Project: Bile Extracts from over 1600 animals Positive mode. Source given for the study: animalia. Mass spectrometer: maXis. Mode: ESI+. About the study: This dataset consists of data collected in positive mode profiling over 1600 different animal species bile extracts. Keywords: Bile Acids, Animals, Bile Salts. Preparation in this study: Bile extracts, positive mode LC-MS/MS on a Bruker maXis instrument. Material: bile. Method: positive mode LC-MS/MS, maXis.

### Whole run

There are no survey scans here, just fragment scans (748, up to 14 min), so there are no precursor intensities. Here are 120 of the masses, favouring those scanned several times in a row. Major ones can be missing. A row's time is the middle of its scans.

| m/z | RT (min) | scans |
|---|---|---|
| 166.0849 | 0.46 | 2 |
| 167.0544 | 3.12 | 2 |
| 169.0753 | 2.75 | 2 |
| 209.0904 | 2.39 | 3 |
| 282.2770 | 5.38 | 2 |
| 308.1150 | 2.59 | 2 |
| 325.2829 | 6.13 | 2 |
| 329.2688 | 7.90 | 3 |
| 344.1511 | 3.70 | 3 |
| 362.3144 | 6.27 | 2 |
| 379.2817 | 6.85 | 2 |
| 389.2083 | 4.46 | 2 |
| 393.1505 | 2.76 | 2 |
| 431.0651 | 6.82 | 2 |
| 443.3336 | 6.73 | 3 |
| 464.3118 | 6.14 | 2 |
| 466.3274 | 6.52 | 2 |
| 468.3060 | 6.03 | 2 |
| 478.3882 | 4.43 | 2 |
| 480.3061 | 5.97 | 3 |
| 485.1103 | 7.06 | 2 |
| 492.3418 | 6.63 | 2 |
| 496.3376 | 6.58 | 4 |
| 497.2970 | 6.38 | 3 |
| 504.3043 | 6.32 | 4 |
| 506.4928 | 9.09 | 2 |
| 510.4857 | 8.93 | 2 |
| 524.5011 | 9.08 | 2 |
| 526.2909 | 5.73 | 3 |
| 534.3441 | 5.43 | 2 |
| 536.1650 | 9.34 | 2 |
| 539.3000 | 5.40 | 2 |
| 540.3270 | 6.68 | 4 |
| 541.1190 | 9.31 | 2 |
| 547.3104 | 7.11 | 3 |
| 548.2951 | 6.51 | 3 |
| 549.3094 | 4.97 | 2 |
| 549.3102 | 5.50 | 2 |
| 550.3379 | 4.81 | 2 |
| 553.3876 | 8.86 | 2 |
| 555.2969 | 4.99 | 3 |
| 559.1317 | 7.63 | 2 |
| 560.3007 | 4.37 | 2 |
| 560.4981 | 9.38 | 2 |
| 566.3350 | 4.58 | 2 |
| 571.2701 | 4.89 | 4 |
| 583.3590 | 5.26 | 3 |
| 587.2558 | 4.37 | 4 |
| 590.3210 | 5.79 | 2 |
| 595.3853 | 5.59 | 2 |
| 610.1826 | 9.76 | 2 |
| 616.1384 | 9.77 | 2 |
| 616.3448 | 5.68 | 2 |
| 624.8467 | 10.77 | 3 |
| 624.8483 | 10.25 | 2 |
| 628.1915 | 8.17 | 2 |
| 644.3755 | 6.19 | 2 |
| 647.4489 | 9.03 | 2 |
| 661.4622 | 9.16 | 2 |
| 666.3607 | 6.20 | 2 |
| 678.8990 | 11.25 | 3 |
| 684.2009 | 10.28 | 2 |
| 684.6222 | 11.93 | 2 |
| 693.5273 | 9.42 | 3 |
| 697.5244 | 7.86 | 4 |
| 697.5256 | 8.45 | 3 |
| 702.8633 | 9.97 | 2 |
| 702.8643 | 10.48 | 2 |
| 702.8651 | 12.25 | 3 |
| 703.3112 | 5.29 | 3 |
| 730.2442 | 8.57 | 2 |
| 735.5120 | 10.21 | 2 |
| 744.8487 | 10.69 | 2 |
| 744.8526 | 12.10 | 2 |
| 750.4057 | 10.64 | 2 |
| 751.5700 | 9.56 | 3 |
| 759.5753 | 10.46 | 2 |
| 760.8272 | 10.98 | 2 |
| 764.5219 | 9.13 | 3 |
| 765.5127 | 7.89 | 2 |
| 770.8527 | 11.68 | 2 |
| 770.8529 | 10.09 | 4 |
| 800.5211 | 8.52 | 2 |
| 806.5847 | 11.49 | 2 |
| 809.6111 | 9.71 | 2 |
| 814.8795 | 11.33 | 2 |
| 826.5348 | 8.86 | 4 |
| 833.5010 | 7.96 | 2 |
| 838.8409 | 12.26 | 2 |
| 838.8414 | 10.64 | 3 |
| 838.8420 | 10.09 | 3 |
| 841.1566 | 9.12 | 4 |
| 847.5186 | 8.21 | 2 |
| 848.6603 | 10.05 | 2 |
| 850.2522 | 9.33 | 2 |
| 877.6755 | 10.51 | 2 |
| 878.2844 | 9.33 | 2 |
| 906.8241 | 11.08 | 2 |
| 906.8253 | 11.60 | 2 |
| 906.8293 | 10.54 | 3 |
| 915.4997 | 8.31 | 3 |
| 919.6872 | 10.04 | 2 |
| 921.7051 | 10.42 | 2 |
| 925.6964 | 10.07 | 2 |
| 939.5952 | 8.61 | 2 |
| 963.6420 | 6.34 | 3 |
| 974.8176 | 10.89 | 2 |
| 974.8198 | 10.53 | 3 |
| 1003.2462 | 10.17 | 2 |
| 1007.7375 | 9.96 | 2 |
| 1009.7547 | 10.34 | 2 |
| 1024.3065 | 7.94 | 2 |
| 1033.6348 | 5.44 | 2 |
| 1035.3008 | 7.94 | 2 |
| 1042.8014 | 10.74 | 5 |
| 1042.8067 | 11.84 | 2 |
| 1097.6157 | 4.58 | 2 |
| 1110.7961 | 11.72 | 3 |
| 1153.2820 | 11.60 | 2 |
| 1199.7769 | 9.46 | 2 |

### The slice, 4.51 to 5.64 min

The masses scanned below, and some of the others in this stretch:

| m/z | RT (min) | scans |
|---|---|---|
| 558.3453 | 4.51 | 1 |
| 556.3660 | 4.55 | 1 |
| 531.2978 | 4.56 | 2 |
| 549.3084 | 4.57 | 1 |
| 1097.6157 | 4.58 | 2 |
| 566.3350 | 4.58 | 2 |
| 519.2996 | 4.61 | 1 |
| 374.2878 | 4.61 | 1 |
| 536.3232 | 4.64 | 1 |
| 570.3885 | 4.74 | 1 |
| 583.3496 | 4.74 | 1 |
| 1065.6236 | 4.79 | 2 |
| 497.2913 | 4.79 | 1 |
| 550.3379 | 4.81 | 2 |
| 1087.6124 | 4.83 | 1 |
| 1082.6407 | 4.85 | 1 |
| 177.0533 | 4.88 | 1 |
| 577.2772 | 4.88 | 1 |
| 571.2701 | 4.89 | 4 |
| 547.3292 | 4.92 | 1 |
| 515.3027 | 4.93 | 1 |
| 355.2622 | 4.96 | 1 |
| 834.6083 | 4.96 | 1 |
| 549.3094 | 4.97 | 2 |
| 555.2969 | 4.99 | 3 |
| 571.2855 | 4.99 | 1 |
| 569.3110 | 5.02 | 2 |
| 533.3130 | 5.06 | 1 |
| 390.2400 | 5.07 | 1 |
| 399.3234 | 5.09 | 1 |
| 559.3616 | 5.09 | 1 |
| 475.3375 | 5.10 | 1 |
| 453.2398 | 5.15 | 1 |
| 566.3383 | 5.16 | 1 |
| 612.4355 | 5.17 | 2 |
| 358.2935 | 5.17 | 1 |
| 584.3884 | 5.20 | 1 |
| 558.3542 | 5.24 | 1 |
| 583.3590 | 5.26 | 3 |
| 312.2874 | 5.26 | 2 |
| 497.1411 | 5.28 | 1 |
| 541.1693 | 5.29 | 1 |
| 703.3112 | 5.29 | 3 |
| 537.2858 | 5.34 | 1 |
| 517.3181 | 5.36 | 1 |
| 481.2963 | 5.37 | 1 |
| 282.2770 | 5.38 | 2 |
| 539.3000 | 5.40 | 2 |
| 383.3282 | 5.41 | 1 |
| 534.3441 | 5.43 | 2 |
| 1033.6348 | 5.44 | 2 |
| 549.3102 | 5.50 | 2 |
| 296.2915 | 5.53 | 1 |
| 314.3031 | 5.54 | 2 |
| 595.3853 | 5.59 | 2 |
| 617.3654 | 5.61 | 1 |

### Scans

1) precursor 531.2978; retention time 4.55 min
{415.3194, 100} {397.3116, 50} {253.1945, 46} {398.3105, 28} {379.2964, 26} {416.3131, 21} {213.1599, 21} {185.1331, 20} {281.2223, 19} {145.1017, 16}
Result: The ion is C27H47O8S+. (p = 0.93). Class: Steroids and steroid derivatives.
Annotated peaks:
  415.3194 C24H47O3S+
  397.3116 C24H45O2S+
  281.2223 C21H29+
  185.1331 C11H21S+
Chance of each structure:
  5beta-scymnol sulfate, CC(CCC(O)C(CO)COS(=O)(=O)O)C1CCC2C3C(O)CC4CC(O)CCC4(C)C3CC(O)C12C as [M+H-H2O]+ (0.20)
  CC(CCC1OCC1COS(=O)(=O)O)C1CCC2C3C(O)CC4CC(O)CCC4(C)C3CC(O)C12C as [M+H]+ (in silico) (0.04)
  none of these (0.76)

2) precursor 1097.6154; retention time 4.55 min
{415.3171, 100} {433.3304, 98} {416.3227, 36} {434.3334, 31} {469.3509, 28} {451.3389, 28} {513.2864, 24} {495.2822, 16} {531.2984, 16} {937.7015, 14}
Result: Ion formula probably C54H97O18S2+. (p = 0.69).
Annotated peaks:
  495.2822 C34H39O3+
  415.3171 C27H43O3+

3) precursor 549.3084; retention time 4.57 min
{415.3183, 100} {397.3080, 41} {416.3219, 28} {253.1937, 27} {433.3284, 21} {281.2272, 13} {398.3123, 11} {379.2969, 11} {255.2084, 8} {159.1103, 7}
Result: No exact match. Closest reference: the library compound, CC(CCCC(C)(O)COS(=O)(=O)O)C1CCC2C3C(O)CC4CC(O)CCC4(C)C3CC(O)C12C ([M+H]+ 533.3143), shifted by +15.9949 (+O). Ion C27H49O9S+, neutral C27H48O9S. Probably an extra oxygen (hydroxylated or oxidized form); the site is not known. The link is tentative.
Annotated peaks:
  433.3284 C24H49O4S+
  415.3183 C24H47O3S+
  397.3080 C24H45O2S+
  379.2969 C24H43OS+
  281.2272 C18H33S+
  255.2084 C19H27+
  253.1937 C19H25+

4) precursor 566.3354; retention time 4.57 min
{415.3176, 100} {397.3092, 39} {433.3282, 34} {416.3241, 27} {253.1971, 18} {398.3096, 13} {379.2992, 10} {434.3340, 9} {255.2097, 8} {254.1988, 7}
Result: Comes out with scan 3, and together they fit one molecule, C27H48O9S, as [M+H]+ there and [M+NH4]+ here. [M+NH4]+ of C27H48O9S; a weak lead is 5beta-scymnol sulfate, CC(CCC(O)C(CO)COS(=O)(=O)O)C1CCC2C3C(O)CC4CC(O)CCC4(C)C3CC(O)C12C or something close to it. (p = 0.51). Class: Steroids and steroid derivatives.
Annotated peaks:
  433.3282 C24H49O4S+
  415.3176 C24H47O3S+
  397.3092 C24H45O2S+
  379.2992 C24H43OS+
  255.2097 C19H27+
  253.1971 C16H29S+
Chance of each structure for C27H48O9S [M+NH4]+:
  5beta-scymnol sulfate, CC(CCC(O)C(CO)COS(=O)(=O)O)C1CCC2C3C(O)CC4CC(O)CCC4(C)C3CC(O)C12C (0.18)
  none of these (0.82)

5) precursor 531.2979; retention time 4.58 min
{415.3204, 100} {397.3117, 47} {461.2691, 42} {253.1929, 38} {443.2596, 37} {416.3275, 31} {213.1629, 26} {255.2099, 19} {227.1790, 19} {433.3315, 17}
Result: Elutes with scan 4, and together they fit one molecule, C27H48O9S, as [M+NH4]+ there and [M+H-H2O]+ here. That would make the ion C27H47O8S+.
Annotated peaks:
  433.3315 C27H45O4+
  415.3204 C24H47O3S+
  397.3117 C24H45O2S+
  255.2099 C19H27+
  253.1929 C19H25+
  227.1790 C17H23+
  213.1629 C16H21+

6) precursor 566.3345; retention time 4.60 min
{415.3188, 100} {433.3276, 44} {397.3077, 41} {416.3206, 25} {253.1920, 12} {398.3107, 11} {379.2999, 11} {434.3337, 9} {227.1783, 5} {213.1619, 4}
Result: Appears at about the same time as scan 3, and together they fit one molecule, C27H48O9S, as [M+H]+ there and [M+NH4]+ here. [M+NH4]+ of C27H48O9S; a weak lead is 5beta-scymnol sulfate, CC(CCC(O)C(CO)COS(=O)(=O)O)C1CCC2C3C(O)CC4CC(O)CCC4(C)C3CC(O)C12C or something close to it. (p = 0.51). Class: Steroids and steroid derivatives.
Annotated peaks:
  415.3188 C24H47O3S+
  397.3077 C24H45O2S+
  253.1920 C19H25+
  227.1783 C17H23+
  213.1619 C16H21+
Chance of each structure for C27H48O9S [M+NH4]+:
  5beta-scymnol sulfate, CC(CCC(O)C(CO)COS(=O)(=O)O)C1CCC2C3C(O)CC4CC(O)CCC4(C)C3CC(O)C12C (0.18)
  none of these (0.82)

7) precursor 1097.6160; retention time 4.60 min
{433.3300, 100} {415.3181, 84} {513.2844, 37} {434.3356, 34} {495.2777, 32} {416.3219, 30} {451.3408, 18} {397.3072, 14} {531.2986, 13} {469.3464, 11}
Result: Elutes with scan 4, and the two masses fit one molecule, C27H48O9S, as [M+NH4]+ there and [2M+H]+ here. That would make the ion C54H97O18S2+.

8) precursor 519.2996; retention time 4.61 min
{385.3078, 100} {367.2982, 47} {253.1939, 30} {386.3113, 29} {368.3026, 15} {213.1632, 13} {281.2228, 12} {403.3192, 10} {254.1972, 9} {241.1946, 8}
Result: Level 3: C26H46O8S | [M+H]+ | CC(CCC(CCO)OS(=O)(=O)O)C1CCC2C3C(O)CC4CC(O)CCC4(C)C3CC(O)C12C or isomer. Class: Lipids and lipid-like molecules / Steroids and steroid derivatives.
Annotated peaks:
  403.3192 C23H47O3S+
  385.3078 C23H45O2S+
  367.2982 C23H43OS+
  281.2228 C21H29+
  253.1939 C19H25+
  213.1632 C16H21+

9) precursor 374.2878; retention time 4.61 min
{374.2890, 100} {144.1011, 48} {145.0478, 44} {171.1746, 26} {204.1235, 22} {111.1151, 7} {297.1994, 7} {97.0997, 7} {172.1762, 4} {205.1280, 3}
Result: Fragments with one fitting formula: 171.1746 C11H23O+, 111.1151 C8H15+, 97.0997 C7H13+. Formula: undetermined. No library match.

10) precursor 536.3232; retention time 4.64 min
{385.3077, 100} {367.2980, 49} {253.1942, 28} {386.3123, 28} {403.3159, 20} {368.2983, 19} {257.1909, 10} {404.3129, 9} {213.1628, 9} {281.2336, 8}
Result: Appears at about the same time as scan 8, and the two masses fit one molecule, C26H46O8S, as [M+H]+ there and [M+NH4]+ here. [M+NH4]+ of C26H46O8S; probably CC(CCC(CCO)OS(=O)(=O)O)C1CCC2C3C(O)CC4CC(O)CCC4(C)C3CC(O)C12C or a near isomer. (p = 0.87).
Annotated peaks:
  385.3077 C23H45O2S+
  368.2983 C22H42NOS+
  367.2980 C23H43OS+
  257.1909 C15H29OS+
  253.1942 C19H25+
  213.1628 C16H21+
Chance of each structure for C26H46O8S [M+NH4]+:
  CC(CCC(CCO)OS(=O)(=O)O)C1CCC2C3C(O)CC4CC(O)CCC4(C)C3CC(O)C12C (0.43)
  CC(CCC(O)CCOS(=O)(=O)O)C1CCC2C3C(O)CC4CC(O)CCC4(C)C3CC(O)C12C (in silico) (0.04)
  none of these (0.53)

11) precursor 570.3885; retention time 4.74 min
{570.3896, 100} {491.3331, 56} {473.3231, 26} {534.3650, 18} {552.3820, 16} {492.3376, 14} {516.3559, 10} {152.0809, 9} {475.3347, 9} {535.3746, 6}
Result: Precursor loses 2 H2O to 534.3650, 3 H2O to 516.3559. Candidate ion formulas, none certain: C31H57NO6P+, score 0.45. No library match.

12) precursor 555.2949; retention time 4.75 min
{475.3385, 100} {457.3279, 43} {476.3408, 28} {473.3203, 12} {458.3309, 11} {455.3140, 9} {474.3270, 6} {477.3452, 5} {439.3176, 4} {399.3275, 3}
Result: Ion C27H48NaO8S+, likely [M+Na]+ of C27H48O8S; structure open. (p = 0.98). Class: Steroids and steroid derivatives.
Annotated peaks:
  475.3385 C27H48NaO5+
  473.3203 C27H46NaO5+
  457.3279 C27H46NaO4+

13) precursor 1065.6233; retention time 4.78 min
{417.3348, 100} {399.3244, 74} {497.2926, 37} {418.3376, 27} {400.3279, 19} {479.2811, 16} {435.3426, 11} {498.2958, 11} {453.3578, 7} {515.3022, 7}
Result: The ion is C54H97O16S2+. (p = 1.00). Class: Steroids and steroid derivatives.
Annotated peaks:
  435.3426 C27H47O4+
Chance of each structure for C27H48O8S [2M+H]+:
  5b-Cyprinol sulfate, CC(CCCC(CO)COS(=O)(=O)O)C1CCC2C3C(O)CC4CC(O)CCC4(C)C3CC(O)C12C (0.24)
  CC(CCCC(CO)COS(=O)(=O)O)C1CCC2C3C(O)CC4CC(O)CCC4(C)C3C(O)CC12C (0.07)
  CC(CCCC(C)(O)COS(=O)(=O)O)C1CCC2C3C(O)CC4CC(O)CCC4(C)C3CC(O)C12C (0.03)
  none of these (0.66)

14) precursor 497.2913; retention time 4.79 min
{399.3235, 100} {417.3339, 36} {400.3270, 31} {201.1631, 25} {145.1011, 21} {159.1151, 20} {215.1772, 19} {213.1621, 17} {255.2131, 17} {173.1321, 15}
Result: The ion is C27H45O6S+. (p = 1.00). Class: Steroids and steroid derivatives.
Annotated peaks:
  417.3339 C27H45O3+
  399.3235 C27H43O2+
  255.2131 C16H31S+
  215.1772 C16H23+
  213.1621 C16H21+
  201.1631 C15H21+
  173.1321 C13H17+
  159.1151 C12H15+
  145.1011 C11H13+

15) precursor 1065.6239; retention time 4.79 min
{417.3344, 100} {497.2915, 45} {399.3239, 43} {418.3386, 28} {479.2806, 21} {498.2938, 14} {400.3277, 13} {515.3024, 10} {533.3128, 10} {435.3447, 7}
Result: The ion is C54H97O16S2+. (p = 1.00). Class: Steroids and steroid derivatives.
Chance of each structure for C27H48O8S [2M+H]+:
  5b-Cyprinol sulfate, CC(CCCC(CO)COS(=O)(=O)O)C1CCC2C3C(O)CC4CC(O)CCC4(C)C3CC(O)C12C (0.24)
  CC(CCCC(CO)COS(=O)(=O)O)C1CCC2C3C(O)CC4CC(O)CCC4(C)C3C(O)CC12C (0.07)
  CC(CCCC(C)(O)COS(=O)(=O)O)C1CCC2C3C(O)CC4CC(O)CCC4(C)C3CC(O)C12C (0.03)
  none of these (0.66)

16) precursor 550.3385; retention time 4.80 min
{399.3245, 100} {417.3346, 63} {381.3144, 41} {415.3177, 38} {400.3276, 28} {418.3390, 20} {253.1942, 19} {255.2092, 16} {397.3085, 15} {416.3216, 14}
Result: Ion C27H52NO8S+, likely [M+NH4]+ of C27H48O8S; structure open. (p = 0.98).
Annotated peaks:
  417.3346 C24H49O3S+
  415.3177 C24H47O3S+
  399.3245 C24H47O2S+
  397.3085 C24H45O2S+
  381.3144 C24H45OS+
  255.2092 C19H27+
  253.1942 C19H25+
Chance of each structure for C27H48O8S [M+NH4]+:
  CC(CCCC(C)(O)COS(=O)(=O)O)C1CCC2C3C(O)CC4CC(O)CCC4(C)C3CC(O)C12C (0.07)
  5b-Cyprinol sulfate, CC(CCCC(CO)COS(=O)(=O)O)C1CCC2C3C(O)CC4CC(O)CCC4(C)C3CC(O)C12C (0.03)
  none of these (0.90)

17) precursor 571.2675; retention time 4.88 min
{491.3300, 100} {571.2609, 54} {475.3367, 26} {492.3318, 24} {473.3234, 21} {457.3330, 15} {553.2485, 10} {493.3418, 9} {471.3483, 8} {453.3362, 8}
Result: Ion formula probably C27H48KO8S+. This ion alone may not settle the call. Some main peaks are unassigned, so the spectrum may be mixed.

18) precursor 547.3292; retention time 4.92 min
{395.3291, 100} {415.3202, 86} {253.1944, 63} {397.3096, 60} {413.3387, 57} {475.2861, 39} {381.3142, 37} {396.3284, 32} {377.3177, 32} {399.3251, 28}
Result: Ion C28H51O8S+, likely [M+H]+ of C28H50O8S; structure open. (p = 0.92). Class: Steroids and steroid derivatives.
Annotated peaks:
  475.2861 C28H43O4S+
  413.3387 C25H49O2S+
  395.3291 C25H47OS+
  377.3177 C25H45S+
  253.1944 C19H25+

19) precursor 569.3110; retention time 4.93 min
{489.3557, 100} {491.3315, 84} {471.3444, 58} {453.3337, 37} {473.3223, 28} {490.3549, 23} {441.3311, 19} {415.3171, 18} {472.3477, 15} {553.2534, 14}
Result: Ion C28H50NaO8S+, likely [M+Na]+ of C28H50O8S; structure open. (p = 0.77).
Annotated peaks:
  491.3315 C27H48NaO6+
  489.3557 C28H50NaO5+
  471.3444 C28H48NaO4+

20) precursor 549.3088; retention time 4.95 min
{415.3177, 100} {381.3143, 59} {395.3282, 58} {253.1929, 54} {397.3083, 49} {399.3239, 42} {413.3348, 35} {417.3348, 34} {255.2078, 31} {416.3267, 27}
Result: Ion C27H49O9S+, likely [M+H]+ of C27H48O9S; structure open. (p = 0.94). Class: Steroids and steroid derivatives.
Annotated peaks:
  417.3348 C24H49O3S+
  415.3177 C24H47O3S+
  399.3239 C24H47O2S+
  397.3083 C24H45O2S+
  381.3143 C24H45OS+
  255.2078 C19H27+
  253.1929 C19H25+
Chance of each structure for C27H48O9S [M+H]+:
  5beta-scymnol sulfate, CC(CCC(O)C(CO)COS(=O)(=O)O)C1CCC2C3C(O)CC4CC(O)CCC4(C)C3CC(O)C12C (0.11)
  none of these (0.89)

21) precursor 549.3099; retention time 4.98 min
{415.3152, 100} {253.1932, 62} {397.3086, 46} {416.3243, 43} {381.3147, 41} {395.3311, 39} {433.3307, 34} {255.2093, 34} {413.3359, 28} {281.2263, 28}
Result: Ion C27H49O9S+, likely [M+H]+ of C27H48O9S; structure open. (p = 0.93). Class: Steroids and steroid derivatives.
Annotated peaks:
  433.3307 C24H49O4S+
  397.3086 C24H45O2S+
  381.3147 C24H45OS+
  255.2093 C19H27+
  253.1932 C19H25+

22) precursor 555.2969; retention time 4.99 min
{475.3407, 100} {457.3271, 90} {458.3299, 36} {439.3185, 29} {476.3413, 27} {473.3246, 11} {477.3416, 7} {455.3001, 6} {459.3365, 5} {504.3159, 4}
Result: Ion C27H48NaO8S+, likely [M+Na]+ of C27H48O8S; structure open. (p = 0.95).
Annotated peaks:
  473.3246 C27H46NaO5+
  457.3271 C27H46NaO4+

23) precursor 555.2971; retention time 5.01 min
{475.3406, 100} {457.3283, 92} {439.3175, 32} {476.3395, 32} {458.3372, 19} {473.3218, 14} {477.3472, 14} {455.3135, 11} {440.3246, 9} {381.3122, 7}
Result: Ion C27H48NaO8S+, likely [M+Na]+ of C27H48O8S; structure open. (p = 0.91). Class: Steroids and steroid derivatives.
Annotated peaks:
  473.3218 C27H46NaO5+
  457.3283 C27H46NaO4+

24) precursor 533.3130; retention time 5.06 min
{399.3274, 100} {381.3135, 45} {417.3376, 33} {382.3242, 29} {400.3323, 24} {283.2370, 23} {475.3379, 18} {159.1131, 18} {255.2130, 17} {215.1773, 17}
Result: This mass peaks at the same time as that of scan 12, and the two masses fit one molecule, C27H48O8S, as [M+Na]+ there and [M+H]+ here. The ion is then C27H49O8S+.
Annotated peaks:
  417.3376 C24H49O3S+
  399.3274 C24H47O2S+
  381.3135 C24H45OS+
  255.2130 C16H31S+
  215.1773 C16H23+

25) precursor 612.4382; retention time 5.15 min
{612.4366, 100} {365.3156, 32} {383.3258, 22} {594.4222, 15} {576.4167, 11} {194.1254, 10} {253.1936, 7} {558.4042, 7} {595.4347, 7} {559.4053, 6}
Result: Ion formula probably C36H58N3O5+. A better scan would help confirm this. (p = 0.77).
Annotated peaks:
  612.4366 C36H58N3O5+ (precursor)
  594.4222 C36H56N3O4+
  576.4167 C36H54N3O3+
  559.4053 C33H55N2O5+
  558.4042 C36H52N3O2+
  253.1936 C19H25+

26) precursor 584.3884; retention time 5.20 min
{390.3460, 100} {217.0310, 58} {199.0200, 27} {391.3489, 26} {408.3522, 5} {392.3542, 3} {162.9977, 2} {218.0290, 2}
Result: Ion formula probably C33H55NNaO6+. This ion alone may not settle the call. (p = 0.51).
Annotated peaks:
  199.0200 C6H8NaO6+

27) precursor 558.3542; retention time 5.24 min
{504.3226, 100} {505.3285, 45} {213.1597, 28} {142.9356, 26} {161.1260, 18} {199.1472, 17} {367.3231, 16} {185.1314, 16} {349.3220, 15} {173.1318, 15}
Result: Precursor loses 3 H2O to 504.3226. Fragments with one fitting formula: 173.1318 C13H17+. Formula: undetermined. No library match.

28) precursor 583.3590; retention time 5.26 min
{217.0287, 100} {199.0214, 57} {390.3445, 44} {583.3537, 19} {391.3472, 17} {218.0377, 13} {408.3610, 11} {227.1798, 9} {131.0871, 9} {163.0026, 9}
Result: Ion formula probably C33H52NaO7+. This ion alone may not settle the call. (p = 0.66).
Annotated peaks:
  583.3537 C33H52NaO7+ (precursor)
  227.1798 C17H23+

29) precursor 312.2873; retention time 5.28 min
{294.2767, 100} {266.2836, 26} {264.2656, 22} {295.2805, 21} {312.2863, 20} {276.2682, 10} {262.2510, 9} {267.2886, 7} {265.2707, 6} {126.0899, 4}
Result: Ion C19H38NO2+, likely [M+H]+ of C19H37NO2; structure open. (p = 0.70).
Annotated peaks:
  312.2863 C19H38NO2+ (precursor)
  294.2767 C19H36NO+
  276.2682 C19H34N+
  266.2836 C18H36N+
  264.2656 C18H34N+
  262.2510 C18H32N+

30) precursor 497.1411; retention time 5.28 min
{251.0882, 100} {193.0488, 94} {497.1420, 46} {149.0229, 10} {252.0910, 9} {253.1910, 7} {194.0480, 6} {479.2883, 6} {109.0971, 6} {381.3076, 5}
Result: Ion formula probably C24H26NaO10+. (p = 0.53).
Annotated peaks:
  497.1420 C24H26NaO10+ (precursor)
  193.0488 C10H9O4+
  149.0229 C8H5O3+
Chance of each structure for C24H26O10 [M+Na]+:
  CC(O)COC(=O)c1ccc(C(=O)OCCOC(=O)c2ccc(C(=O)OCC(C)O)cc2)cc1 (0.10)
  O=C(OCCCO)c1ccc(C(=O)OCCOC(=O)c2ccc(C(=O)OCCCO)cc2)cc1 (in silico) (0.04)
  O=C(OCCCO)c1ccccc1C(=O)OCCOC(=O)c1ccccc1C(=O)OCCCO (in silico) (0.03)
  none of these (0.83)

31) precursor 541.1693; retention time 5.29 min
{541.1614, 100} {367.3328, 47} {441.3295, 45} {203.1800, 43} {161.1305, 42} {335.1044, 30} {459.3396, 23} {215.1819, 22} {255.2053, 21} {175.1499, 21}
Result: Formula: undetermined. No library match.

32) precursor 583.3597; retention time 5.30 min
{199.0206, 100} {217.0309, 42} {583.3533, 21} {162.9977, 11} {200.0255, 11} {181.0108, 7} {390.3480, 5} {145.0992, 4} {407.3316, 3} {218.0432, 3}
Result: Ion formula probably C33H52NaO7+. (p = 0.66).
Annotated peaks:
  583.3533 C33H52NaO7+ (precursor)
  162.9977 C6H4NaO4+
Chance of each structure for C33H52O7 [M+Na]+:
  Vitamin D3 glucosiduronate, C=C1CCC(OC2OC(C(=O)O)C(O)C(O)C2O)CC1=CC=C1CCCC2(C)C1CCC2C(C)CCCC(C)C (0.16)
  CC(C)=CCCC(C)C1CCC2C3CC=C4CC(OC5OC(C(=O)O)C(O)C(O)C5O)CCC4(C)C3CCC12C (in silico) (0.04)
  none of these (0.80)

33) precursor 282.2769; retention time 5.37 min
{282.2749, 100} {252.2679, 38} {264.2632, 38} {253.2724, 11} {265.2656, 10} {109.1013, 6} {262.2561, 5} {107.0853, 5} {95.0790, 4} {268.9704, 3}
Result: The ion is C18H36NO+. A better scan would help confirm this.

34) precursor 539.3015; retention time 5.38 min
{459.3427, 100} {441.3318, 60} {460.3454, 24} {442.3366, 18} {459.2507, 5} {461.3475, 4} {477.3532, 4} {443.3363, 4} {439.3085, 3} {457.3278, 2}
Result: Ion C27H48NaO7S+, likely [M+Na]+ of C27H48O7S; structure open. (p = 0.95). Class: Steroids and steroid derivatives.
Annotated peaks:
  459.3427 C27H48NaO4+
  441.3318 C27H46NaO3+

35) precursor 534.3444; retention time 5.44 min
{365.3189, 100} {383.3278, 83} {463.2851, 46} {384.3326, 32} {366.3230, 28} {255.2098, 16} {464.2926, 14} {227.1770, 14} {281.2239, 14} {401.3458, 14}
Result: Appears at about the same time as scan 34, and the two masses fit one molecule, C27H48O7S, as [M+Na]+ there and [M+NH4]+ here. That would make the ion C27H52NO7S+.
Annotated peaks:
  463.2851 C27H43O4S+
  365.3189 C24H45S+
  281.2239 C21H29+
  255.2098 C19H27+
  227.1770 C17H23+

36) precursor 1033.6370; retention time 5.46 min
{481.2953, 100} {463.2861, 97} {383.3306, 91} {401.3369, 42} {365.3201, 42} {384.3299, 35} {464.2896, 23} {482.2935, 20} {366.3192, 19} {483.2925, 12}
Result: Ion formula probably C54H97O14S2+. (p = 0.57).
Annotated peaks:
  401.3369 C27H45O2+

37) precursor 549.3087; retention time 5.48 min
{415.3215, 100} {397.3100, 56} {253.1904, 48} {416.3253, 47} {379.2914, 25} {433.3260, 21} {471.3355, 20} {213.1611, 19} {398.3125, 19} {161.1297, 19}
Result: Ion C27H49O9S+, likely [M+H]+ of C27H48O9S; structure open. (p = 0.94). Class: Steroids and steroid derivatives.
Annotated peaks:
  415.3215 C24H47O3S+
  397.3100 C24H45O2S+
  213.1611 C16H21+

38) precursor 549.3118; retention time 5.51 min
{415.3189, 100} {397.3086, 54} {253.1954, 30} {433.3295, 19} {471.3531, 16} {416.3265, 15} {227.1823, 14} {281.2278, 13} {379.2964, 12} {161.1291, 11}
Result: Ion C27H49O9S+, likely [M+H]+ of C27H48O9S; structure open. (p = 0.95).
Annotated peaks:
  433.3295 C24H49O4S+
  415.3189 C24H47O3S+
  397.3086 C24H45O2S+
  281.2278 C18H33S+
  227.1823 C14H27S+

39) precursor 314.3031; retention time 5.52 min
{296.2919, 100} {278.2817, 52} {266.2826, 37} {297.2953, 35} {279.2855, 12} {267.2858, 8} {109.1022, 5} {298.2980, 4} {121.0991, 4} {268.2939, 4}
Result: Ion C19H40NO2+, likely [M+H]+ of C19H39NO2; structure open. (p = 0.95).
Annotated peaks:
  296.2919 C19H38NO+
  278.2817 C19H36N+
  266.2826 C18H36N+

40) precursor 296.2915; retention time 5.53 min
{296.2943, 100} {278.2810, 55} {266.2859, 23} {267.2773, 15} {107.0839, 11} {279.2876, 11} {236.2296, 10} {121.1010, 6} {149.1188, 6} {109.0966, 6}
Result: Comes out with scan 39, and together they fit one molecule, C19H39NO2, as [M+H]+ there and [M+H-H2O]+ here. That would make the ion C19H38NO+.
Annotated peaks:
  296.2943 C19H38NO+ (precursor)
  278.2810 C19H36N+
  121.1010 C9H13+
  107.0839 C8H11+

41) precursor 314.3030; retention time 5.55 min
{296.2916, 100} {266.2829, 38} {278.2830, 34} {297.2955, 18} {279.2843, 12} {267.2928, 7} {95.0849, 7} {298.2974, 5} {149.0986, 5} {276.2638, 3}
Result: Ion C19H40NO2+, likely [M+H]+ of C19H39NO2; structure open. (p = 0.94).
Annotated peaks:
  296.2916 C19H38NO+
  278.2830 C19H36N+
  266.2829 C18H36N+
  95.0849 C7H11+

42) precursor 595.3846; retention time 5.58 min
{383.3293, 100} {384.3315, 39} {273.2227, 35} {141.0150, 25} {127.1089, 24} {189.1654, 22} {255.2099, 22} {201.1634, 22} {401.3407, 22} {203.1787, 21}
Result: Ion formula probably C33H55O9+. A better scan would help confirm this. (p = 0.74).
Annotated peaks:
  401.3407 C27H45O2+
  383.3293 C27H43O+
  255.2099 C19H27+
  203.1787 C15H23+
  201.1634 C15H21+
Chance of each structure for C33H56O10 [M+H-H2O]+:
  cholestane-3,7,12,25-tetrol-3-glucuronide, CC(CCCC(C)(C)O)C1CCC2C3C(O)CC4CC(OC5OC(C(=O)O)C(O)C(O)C5O)CCC4(C)C3CC(O)C12C (0.10)
  none of these (0.90)

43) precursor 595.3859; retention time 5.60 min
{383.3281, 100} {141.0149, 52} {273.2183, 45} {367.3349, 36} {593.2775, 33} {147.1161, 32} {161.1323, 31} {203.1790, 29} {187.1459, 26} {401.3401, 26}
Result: Ion formula probably C33H55O9+. A better scan would help confirm this. (p = 0.72).
Annotated peaks:
  401.3401 C27H45O2+
  383.3281 C27H43O+
  367.3349 C27H43+
  273.2183 C19H29O+
  203.1790 C15H23+
  187.1459 C14H19+
  161.1323 C12H17+
  147.1161 C11H15+
Chance of each structure for C33H56O10 [M+H-H2O]+:
  cholestane-3,7,12,25-tetrol-3-glucuronide, CC(CCCC(C)(C)O)C1CCC2C3C(O)CC4CC(OC5OC(C(=O)O)C(O)C(O)C5O)CCC4(C)C3CC(O)C12C (0.10)
  none of these (0.90)

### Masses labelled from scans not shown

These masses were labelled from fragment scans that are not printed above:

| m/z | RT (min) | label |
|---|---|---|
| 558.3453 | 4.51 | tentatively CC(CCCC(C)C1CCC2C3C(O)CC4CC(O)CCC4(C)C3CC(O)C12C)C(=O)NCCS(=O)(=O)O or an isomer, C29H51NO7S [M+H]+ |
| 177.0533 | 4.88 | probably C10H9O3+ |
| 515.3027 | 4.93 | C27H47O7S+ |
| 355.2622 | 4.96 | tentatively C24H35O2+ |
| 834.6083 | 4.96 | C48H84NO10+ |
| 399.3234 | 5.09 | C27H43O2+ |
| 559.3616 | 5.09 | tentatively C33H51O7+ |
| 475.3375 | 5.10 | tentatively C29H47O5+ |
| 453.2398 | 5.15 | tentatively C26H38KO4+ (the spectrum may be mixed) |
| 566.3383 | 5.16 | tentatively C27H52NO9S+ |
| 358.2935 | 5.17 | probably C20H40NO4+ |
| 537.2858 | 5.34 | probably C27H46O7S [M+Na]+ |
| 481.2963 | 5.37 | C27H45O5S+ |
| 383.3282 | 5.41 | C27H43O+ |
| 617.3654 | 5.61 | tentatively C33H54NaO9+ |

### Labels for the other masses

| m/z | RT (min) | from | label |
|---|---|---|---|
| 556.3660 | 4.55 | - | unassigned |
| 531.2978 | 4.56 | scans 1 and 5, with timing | probably [M+H-H2O]+ of the molecule that gives 566.3350 (tentatively 5beta-scymnol sulfate or an isomer) |
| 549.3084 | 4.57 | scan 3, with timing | probably [M+H]+ of the molecule that gives 566.3350 (tentatively 5beta-scymnol sulfate or an isomer) |
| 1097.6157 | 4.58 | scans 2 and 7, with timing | probably [2M+H]+ of the molecule that gives 566.3350 (tentatively 5beta-scymnol sulfate or an isomer) |
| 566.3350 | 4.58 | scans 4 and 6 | tentatively 5beta-scymnol sulfate or an isomer, C27H48O9S [M+NH4]+ |
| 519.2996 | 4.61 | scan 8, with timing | probably [M+H]+ of the molecule that gives 536.3232 (C26H46O8S) |
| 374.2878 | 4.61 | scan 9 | unassigned |
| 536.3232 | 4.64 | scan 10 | likely CC(CCC(CCO)OS(=O)(=O)O)C1CCC2C3C(O)CC4CC(O)CCC4(C)C3CC(O)C12C or an isomer, C26H46O8S [M+NH4]+ |
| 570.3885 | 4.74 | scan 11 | unassigned |
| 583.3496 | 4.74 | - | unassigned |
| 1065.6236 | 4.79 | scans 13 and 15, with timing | probably [2M+H]+ of the molecule that gives 550.3379 (C27H48O8S) |
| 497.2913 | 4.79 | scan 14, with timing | probably [M+H-2H2O]+ of the molecule that gives 550.3379 (C27H48O8S) |
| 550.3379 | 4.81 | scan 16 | probably C27H48O8S [M+NH4]+ |
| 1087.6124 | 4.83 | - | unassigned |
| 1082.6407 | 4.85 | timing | probably [2M+NH4]+ of the molecule that gives 550.3379 (C27H48O8S) |
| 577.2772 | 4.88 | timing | probably [M+2Na-H]+ of the molecule that gives 550.3379 (C27H48O8S) |
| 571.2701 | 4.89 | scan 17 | tentatively C27H48KO8S+ (the spectrum may be mixed) |
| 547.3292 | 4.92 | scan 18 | probably C28H50O8S [M+H]+ |
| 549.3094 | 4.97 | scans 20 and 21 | probably C27H48O9S [M+H]+ |
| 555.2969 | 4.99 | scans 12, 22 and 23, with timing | probably [M+Na]+ of the molecule that gives 533.3130 (C27H48O8S) |
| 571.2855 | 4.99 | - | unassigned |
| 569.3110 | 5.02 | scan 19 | probably C28H50O8S [M+Na]+ |
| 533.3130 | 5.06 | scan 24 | probably C27H48O8S [M+H]+ |
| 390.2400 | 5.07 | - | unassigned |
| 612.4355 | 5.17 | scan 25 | tentatively C36H58N3O5+ |
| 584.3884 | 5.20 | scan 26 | tentatively C33H55NNaO6+ |
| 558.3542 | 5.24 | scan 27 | unassigned |
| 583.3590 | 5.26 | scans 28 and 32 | tentatively C33H52NaO7+ |
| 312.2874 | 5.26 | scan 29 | probably C19H37NO2 [M+H]+ |
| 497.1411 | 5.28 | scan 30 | tentatively C24H26NaO10+ |
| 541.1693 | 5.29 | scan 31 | unassigned |
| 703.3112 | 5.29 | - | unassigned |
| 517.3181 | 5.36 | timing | probably [M+H]+ of the molecule that gives 539.3000 (C27H48O7S) |
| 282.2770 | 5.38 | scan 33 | probably C18H36NO+ |
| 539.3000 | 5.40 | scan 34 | probably C27H48O7S [M+Na]+ |
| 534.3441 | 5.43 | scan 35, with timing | probably [M+NH4]+ of the molecule that gives 539.3000 (C27H48O7S) |
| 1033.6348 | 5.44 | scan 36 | tentatively C54H97O14S2+ |
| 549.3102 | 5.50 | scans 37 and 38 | probably C27H48O9S [M+H]+ |
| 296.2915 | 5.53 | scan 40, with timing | probably [M+H-H2O]+ of the molecule that gives 314.3031 (C19H39NO2) |
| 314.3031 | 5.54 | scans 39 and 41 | probably C19H39NO2 [M+H]+ |
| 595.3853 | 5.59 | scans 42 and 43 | tentatively C33H55O9+ |

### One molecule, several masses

- At 4.58 min, 4 masses probably come from one molecule, tentatively 5beta-scymnol sulfate or an isomer (C27H48O9S): 566.3350 [M+NH4]+, 549.3084 [M+H]+, 531.2978 [M+H-H2O]+ and 1097.6157 [2M+H]+.
- At 4.64 min, 2 masses probably come from one molecule, likely CC(CCC(CCO)OS(=O)(=O)O)C1CCC2C3C(O)CC4CC(O)CCC4(C)C3CC(O)C12C or an isomer (C26H46O8S): 536.3232 [M+NH4]+ and 519.2996 [M+H]+.
- At 4.81 min, 5 masses probably come from one molecule, C27H48O8S: 550.3379 [M+NH4]+, 497.2913 [M+H-2H2O]+, 577.2772 [M+2Na-H]+, 1065.6236 [2M+H]+ and 1082.6407 [2M+NH4]+.
- At 5.06 min, 2 masses probably come from one molecule, C27H48O8S: 533.3130 [M+H]+ and 555.2969 [M+Na]+.
- At 5.40 min, 3 masses probably come from one molecule, C27H48O7S: 539.3000 [M+Na]+, 517.3181 [M+H]+ and 534.3441 [M+NH4]+.
- At 5.54 min, 2 masses probably come from one molecule, C19H39NO2: 314.3031 [M+H]+ and 296.2915 [M+H-H2O]+.